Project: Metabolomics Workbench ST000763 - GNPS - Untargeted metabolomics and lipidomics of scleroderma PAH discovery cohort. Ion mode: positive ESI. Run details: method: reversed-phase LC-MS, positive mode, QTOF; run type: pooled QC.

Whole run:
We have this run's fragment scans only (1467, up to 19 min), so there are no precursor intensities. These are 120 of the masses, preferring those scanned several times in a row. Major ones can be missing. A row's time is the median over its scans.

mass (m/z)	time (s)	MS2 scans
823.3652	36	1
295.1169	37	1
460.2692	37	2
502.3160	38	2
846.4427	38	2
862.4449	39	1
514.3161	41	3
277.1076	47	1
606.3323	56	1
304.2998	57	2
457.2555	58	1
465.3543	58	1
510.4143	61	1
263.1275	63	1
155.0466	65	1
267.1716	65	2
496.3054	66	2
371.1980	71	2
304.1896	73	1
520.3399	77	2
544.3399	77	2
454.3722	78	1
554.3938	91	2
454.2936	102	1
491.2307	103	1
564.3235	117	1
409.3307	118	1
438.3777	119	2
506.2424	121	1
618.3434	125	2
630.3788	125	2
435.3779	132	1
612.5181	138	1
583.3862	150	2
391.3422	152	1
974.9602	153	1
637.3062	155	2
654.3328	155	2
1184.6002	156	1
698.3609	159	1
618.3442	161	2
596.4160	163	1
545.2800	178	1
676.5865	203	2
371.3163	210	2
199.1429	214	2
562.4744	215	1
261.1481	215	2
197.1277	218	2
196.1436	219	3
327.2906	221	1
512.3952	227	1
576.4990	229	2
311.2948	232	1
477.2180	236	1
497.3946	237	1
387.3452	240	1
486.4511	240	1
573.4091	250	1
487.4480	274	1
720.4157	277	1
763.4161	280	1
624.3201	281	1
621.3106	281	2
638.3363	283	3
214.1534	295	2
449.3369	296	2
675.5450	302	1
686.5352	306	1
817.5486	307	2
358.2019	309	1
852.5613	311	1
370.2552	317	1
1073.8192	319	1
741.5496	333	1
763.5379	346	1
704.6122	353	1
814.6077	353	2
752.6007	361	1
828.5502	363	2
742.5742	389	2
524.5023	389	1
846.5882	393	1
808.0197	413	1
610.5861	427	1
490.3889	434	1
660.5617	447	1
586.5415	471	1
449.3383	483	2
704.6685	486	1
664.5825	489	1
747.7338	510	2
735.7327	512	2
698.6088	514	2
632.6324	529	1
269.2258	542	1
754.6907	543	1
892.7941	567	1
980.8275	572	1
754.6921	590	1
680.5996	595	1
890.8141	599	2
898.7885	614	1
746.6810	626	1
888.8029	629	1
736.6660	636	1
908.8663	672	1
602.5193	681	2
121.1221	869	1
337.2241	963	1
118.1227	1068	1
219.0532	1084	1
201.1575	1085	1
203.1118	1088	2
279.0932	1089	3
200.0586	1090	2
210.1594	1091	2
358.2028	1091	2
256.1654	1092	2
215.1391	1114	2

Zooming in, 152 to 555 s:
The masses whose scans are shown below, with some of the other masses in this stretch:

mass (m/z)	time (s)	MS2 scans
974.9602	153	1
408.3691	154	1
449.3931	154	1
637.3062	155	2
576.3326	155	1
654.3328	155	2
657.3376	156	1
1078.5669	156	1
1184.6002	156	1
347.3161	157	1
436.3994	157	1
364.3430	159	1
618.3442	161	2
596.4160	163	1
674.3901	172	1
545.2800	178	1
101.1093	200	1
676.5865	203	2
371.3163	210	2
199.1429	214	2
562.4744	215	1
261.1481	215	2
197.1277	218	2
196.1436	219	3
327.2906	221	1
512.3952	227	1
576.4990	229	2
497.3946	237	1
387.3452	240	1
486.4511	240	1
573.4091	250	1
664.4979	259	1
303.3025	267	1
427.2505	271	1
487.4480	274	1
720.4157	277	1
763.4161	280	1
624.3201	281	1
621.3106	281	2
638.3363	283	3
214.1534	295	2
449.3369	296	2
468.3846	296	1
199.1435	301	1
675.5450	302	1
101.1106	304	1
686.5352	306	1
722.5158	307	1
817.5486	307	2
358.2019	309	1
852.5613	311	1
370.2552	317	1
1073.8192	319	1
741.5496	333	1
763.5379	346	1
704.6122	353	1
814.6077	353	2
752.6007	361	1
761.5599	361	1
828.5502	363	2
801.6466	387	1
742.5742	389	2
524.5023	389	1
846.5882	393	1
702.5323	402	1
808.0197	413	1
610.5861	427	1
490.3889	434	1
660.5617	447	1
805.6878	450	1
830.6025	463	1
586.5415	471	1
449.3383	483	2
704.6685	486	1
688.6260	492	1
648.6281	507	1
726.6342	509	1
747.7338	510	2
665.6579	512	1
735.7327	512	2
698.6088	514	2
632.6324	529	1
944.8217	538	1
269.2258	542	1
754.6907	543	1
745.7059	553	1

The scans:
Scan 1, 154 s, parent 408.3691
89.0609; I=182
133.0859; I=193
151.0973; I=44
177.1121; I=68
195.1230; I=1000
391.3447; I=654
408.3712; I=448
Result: Tentatively 2-[2-[2-(2-tetradecoxyethoxy)ethoxy]ethoxy]ethanol, CCCCCCCCCCCCCCOCCOCCOCCOCCO or a related isomer (C22H46O5, [M+NH4]+). Likely class: Organooxygen compounds.
Annotated peaks: m/z 151.0973 C6H15O4+ | m/z 195.1230 C8H19O5+ | m/z 391.3447 C22H47O5+ | m/z 408.3712 precursor

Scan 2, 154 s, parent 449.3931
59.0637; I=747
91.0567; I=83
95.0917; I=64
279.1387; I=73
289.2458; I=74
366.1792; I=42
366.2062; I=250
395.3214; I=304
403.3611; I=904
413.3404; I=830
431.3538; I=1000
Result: Ion formula probably C24H53N2O5+. This ion alone may not settle the call.

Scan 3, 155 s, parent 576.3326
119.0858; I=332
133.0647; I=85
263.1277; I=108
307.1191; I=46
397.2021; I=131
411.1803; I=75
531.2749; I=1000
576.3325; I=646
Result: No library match. Formula candidates: C35H46NO6+, score 0.23; C28H51NO9P+, score 0.16. Mass differences fit C2H7N to 531.2749. Fragments with one fitting formula: 119.0858 C9H11+.

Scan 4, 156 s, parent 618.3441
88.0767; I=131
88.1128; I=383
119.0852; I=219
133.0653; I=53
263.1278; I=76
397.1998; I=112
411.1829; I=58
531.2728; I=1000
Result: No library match. Formula: undetermined. Fragments with one fitting formula: 119.0852 C9H11+, 88.1128 C5H14N+, 88.0767 C4H10NO+.

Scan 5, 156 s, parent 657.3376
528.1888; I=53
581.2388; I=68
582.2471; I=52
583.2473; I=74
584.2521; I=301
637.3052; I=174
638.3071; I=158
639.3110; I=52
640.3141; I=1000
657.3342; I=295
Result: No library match. Formula candidates: C39H44F3N4O2+, score 0.12.

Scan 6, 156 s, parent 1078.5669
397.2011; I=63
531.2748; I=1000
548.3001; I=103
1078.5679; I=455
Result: Ion formula probably C66H80NO12+. This ion alone may not settle the call. Much of the strong signal is not assigned to this ion.

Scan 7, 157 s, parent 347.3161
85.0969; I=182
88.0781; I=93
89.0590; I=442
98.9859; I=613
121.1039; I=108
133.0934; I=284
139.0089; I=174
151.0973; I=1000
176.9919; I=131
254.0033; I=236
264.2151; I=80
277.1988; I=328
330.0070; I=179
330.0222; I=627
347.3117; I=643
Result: C20H43O4+; most likely C20H42O4 as [M+H]+. No structure assigned.

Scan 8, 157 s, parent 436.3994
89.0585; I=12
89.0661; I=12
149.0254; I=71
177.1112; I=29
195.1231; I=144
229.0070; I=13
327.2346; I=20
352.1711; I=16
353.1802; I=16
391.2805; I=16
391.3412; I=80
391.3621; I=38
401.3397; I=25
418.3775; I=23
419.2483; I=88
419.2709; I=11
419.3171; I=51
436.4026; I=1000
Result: Tentatively 2-[2-[2-(2-hexadecoxyethoxy)ethoxy]ethoxy]ethanol, CCCCCCCCCCCCCCCCOCCOCCOCCOCCO or a related isomer (C24H50O5, [M+NH4]+).

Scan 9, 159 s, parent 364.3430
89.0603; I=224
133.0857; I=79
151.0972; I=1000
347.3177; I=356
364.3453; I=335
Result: Comes out with scan 7, and together they fit one molecule, C20H42O4, as [M+H]+ there and [M+NH4]+ here. Likely 2-[2-(2-tetradecoxyethoxy)ethoxy]ethanol, CCCCCCCCCCCCCCOCCOCCOCCO or a close isomer (C20H42O4, [M+NH4]+). Likely class: Organooxygen compounds.
Annotated peaks: m/z 151.0972 C6H15O4+ | m/z 347.3177 C20H43O4+ | m/z 364.3453 precursor

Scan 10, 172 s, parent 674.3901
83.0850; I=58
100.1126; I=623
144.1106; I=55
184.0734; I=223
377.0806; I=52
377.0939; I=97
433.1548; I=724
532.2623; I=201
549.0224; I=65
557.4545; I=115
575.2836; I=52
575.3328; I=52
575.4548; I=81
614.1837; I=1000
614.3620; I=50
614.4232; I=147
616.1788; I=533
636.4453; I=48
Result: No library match. Formula: undetermined. Fragments with one fitting formula: 100.1126 C6H14N+, 83.0850 C6H11+.

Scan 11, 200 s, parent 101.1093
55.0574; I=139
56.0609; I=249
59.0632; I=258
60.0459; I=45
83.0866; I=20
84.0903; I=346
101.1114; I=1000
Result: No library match. Formula: undetermined. Mass differences fit C3H6 to 59.0632.

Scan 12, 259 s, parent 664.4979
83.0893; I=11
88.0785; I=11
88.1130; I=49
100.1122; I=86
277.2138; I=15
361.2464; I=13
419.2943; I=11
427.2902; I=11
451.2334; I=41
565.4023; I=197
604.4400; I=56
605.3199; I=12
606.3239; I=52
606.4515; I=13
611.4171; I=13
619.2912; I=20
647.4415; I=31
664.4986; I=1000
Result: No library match. Formula: undetermined. Fragments with one fitting formula: 100.1122 C6H14N+, 88.1130 C5H14N+.

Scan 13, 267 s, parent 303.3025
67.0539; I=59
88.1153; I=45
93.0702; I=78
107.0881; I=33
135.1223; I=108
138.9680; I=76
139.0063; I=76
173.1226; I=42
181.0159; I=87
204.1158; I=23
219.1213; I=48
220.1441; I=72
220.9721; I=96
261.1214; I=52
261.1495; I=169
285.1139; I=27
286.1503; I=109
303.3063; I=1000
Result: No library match. Formula: undetermined. Fragments with one fitting formula: 93.0702 C7H9+, 67.0539 C5H7+.

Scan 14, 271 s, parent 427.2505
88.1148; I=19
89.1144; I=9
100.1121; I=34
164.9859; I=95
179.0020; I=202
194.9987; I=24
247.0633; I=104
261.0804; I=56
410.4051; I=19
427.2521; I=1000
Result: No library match. Formula candidates: C26H36ClN2O+, score 0.15. Fragments with one fitting formula: 100.1121 C6H14N+.

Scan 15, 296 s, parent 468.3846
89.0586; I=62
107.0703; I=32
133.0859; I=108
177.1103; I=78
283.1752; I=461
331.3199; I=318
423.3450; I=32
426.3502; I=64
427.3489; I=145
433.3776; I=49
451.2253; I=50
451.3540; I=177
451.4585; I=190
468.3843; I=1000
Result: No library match. Formula: undetermined. Fragments with one fitting formula: 107.0703 C4H11O3+, 89.0586 C4H9O2+.

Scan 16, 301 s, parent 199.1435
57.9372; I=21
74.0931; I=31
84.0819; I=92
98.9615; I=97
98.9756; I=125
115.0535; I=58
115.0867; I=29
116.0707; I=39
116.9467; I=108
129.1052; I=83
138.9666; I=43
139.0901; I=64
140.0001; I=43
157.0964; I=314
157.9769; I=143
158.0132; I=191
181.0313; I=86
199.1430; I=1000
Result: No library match. Formula: undetermined. Mass differences fit C3H6 to 157.0964. Fragments with one fitting formula: 116.0707 C5H10NO2+, 115.0867 C5H11N2O+, 84.0819 C5H10N+.

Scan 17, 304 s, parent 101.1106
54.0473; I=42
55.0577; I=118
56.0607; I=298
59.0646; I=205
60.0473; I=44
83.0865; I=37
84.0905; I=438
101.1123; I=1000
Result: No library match. Formula: undetermined. Mass differences fit C3H6 to 59.0646.

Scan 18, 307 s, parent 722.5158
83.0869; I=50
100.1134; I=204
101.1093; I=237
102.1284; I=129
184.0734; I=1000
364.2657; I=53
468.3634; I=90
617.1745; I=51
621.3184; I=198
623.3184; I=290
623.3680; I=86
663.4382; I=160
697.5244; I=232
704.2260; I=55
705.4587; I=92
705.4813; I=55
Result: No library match. Formula candidates: C41H73NO7P+, score 0.12. Mass differences fit C3H9N to 663.4382. Fragments with one fitting formula: 102.1284 C6H16N+.

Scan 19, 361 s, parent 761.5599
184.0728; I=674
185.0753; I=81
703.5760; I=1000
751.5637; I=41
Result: Ion formula probably C44H78N2O6P+.

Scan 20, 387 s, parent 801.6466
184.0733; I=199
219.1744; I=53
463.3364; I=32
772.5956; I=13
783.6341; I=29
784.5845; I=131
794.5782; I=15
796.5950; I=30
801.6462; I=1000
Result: Tentatively the lipid SM 40:2;O3 (C45H89N2O7P, [M+H]+).
Annotated peaks: m/z 184.0733 C5H15NO4P+ | m/z 219.1744 C15H23O+ | m/z 783.6341 C45H88N2O6P+ | m/z 801.6462 precursor

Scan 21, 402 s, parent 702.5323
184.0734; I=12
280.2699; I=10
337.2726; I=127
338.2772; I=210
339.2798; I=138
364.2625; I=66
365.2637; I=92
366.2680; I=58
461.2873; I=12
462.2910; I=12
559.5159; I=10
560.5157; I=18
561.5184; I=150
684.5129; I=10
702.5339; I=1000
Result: Ion formula probably C39H75NO7P+. What was isolated is the M+2 isotope of that ion.

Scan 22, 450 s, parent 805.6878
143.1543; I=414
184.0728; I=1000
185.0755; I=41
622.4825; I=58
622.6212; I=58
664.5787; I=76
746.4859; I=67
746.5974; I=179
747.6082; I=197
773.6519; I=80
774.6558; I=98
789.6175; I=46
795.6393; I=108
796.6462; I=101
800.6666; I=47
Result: Tentatively the lipid PC O-38:0 (C46H94NO7P, [M+H]+). What was isolated is the M+1 isotope of that ion.

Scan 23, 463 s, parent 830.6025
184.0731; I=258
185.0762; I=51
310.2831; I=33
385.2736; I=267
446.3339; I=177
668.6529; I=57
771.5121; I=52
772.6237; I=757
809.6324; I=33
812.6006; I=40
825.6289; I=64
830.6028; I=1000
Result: The ion is C49H85NO7P+.

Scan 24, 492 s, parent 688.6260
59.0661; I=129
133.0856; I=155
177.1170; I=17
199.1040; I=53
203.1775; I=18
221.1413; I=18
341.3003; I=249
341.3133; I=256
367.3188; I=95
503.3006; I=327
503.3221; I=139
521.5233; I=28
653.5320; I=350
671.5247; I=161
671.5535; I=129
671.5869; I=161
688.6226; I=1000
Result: The ion is C42H83NNaO4+. This ion alone may not settle the call.

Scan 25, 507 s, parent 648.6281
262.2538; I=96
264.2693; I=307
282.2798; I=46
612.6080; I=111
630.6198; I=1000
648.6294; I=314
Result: Lipid: Cer 42:2;O2 (C42H81NO3, [M+H]+).
Annotated peaks: m/z 262.2538 C18H32N+ | m/z 264.2693 C18H34N+ | m/z 282.2798 C18H36NO+ | m/z 612.6080 C42H78NO+ | m/z 630.6198 C42H80NO2+ | m/z 648.6294 precursor

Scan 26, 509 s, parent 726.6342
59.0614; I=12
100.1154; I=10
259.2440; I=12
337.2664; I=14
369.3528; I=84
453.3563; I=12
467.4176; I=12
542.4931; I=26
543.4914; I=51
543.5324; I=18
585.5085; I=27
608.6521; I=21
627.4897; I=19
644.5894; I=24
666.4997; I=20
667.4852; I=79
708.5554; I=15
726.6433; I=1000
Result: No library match. Formula: undetermined. Fragments with one fitting formula: 59.0614 C2H7N2+.

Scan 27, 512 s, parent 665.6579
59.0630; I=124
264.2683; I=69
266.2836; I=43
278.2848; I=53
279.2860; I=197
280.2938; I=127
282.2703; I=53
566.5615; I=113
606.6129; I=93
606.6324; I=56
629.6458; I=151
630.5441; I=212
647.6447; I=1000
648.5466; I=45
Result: Elutes with scan 25, and the two masses fit one molecule, C42H81NO3, as [M+H]+ there and [M+NH4]+ here. The ion is then C42H85N2O3+.
Annotated peaks: m/z 264.2683 C18H34N+ | m/z 266.2836 C18H36N+ | m/z 278.2848 C19H36N+ | m/z 647.6447 C42H83N2O2+

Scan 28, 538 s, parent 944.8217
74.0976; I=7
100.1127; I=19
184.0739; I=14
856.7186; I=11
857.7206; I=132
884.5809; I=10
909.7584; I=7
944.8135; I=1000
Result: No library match. Formula: undetermined. Fragments with one fitting formula: 100.1127 C6H14N+, 74.0976 C4H12N+.

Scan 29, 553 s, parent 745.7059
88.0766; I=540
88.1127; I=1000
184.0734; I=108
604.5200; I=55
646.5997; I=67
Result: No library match. Formula candidates: C44H93N2O6+, score 0.13. Fragments with one fitting formula: 88.1127 C5H14N+, 88.0766 C4H10NO+.

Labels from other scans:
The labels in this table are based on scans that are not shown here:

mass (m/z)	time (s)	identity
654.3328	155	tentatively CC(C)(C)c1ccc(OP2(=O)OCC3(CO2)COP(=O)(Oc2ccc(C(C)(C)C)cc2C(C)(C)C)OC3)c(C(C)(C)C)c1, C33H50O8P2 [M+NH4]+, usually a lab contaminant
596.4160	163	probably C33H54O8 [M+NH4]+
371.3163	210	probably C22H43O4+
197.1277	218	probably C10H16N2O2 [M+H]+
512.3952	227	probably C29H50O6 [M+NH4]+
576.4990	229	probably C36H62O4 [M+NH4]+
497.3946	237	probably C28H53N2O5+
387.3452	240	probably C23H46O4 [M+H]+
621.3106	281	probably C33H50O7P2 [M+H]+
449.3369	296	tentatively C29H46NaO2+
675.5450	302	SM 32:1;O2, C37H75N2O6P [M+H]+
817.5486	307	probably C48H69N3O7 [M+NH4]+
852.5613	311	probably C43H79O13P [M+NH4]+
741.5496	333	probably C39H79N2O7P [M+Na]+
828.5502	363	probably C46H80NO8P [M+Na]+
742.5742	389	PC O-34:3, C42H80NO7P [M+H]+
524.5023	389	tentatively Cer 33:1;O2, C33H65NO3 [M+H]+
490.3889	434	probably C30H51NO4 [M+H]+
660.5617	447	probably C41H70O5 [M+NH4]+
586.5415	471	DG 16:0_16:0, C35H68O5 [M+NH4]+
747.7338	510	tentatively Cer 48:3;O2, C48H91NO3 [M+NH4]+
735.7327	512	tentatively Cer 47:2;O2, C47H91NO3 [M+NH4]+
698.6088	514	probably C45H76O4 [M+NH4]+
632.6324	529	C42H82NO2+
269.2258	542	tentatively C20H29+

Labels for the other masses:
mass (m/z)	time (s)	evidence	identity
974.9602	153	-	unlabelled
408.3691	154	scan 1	tentatively 2-[2-[2-(2-tetradecoxyethoxy)ethoxy]ethoxy]ethanol or an isomer, C22H46O5 [M+NH4]+, usually a lab contaminant
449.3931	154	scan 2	tentatively C24H53N2O5+
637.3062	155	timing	probably [M+H]+ of the molecule that gives 654.3328 (C33H50O8P2), usually a lab contaminant
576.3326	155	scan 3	unlabelled
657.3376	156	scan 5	unlabelled
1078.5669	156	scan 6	tentatively C66H80NO12+ (the spectrum may be mixed)
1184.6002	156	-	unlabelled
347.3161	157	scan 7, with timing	probably [M+H]+ of the molecule that gives 364.3430 (likely 2-[2-(2-tetradecoxyethoxy)ethoxy]ethanol or an isomer), usually a lab contaminant
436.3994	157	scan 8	tentatively 2-[2-[2-(2-hexadecoxyethoxy)ethoxy]ethoxy]ethanol or an isomer, C24H50O5 [M+NH4]+, usually a lab contaminant
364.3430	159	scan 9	likely 2-[2-(2-tetradecoxyethoxy)ethoxy]ethanol or an isomer, C20H42O4 [M+NH4]+, usually a lab contaminant
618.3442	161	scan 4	unlabelled
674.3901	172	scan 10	unlabelled
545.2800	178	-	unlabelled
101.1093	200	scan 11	unlabelled
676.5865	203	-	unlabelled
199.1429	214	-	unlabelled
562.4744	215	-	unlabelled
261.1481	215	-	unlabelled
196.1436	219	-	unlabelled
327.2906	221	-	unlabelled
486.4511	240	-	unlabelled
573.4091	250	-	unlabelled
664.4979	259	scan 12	unlabelled
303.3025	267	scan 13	unlabelled
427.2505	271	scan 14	unlabelled
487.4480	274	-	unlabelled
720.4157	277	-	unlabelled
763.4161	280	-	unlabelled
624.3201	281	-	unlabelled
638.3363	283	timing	probably [M+NH4]+ of the molecule that gives 621.3106 (C33H50O7P2)
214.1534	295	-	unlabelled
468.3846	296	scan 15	unlabelled
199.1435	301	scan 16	unlabelled
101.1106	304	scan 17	unlabelled
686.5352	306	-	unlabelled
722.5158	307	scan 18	unlabelled
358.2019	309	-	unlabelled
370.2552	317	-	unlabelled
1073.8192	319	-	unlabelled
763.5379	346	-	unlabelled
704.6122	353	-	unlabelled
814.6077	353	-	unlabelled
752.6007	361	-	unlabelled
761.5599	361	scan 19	tentatively C44H78N2O6P+
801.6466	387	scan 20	tentatively SM 40:2;O3, C45H89N2O7P [M+H]+
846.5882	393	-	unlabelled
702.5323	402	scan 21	perhaps an isotope peak of C39H75NO7P+
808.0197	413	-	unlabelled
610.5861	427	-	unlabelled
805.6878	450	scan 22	perhaps an isotope peak of C46H95NO7P+
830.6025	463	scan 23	probably C49H85NO7P+
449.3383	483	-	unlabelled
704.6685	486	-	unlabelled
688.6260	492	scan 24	probably C42H83NNaO4+
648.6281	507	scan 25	Cer 42:2;O2, C42H81NO3 [M+H]+
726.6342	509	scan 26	unlabelled
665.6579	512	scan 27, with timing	probably [M+NH4]+ of the molecule that gives 648.6281 (Cer 42:2;O2)
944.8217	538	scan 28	unlabelled
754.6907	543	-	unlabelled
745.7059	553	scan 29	unlabelled

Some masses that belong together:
- At 155 s, 2 masses probably come from one molecule, tentatively CC(C)(C)c1ccc(OP2(=O)OCC3(CO2)COP(=O)(Oc2ccc(C(C)(C)C)cc2C(C)(C)C)OC3)c(C(C)(C)C)c1 (C33H50O8P2), usually a lab contaminant: 654.3328 [M+NH4]+ and 637.3062 [M+H]+.
- At 159 s, 2 masses probably come from one molecule, likely 2-[2-(2-tetradecoxyethoxy)ethoxy]ethanol or an isomer (C20H42O4), usually a lab contaminant: 364.3430 [M+NH4]+ and 347.3161 [M+H]+.
- At 281 s, 2 masses probably come from one molecule, C33H50O7P2: 621.3106 [M+H]+ and 638.3363 [M+NH4]+.
- At 507 s, 2 masses probably come from one molecule, Cer 42:2;O2 (C42H81NO3): 648.6281 [M+H]+ and 665.6579 [M+NH4]+.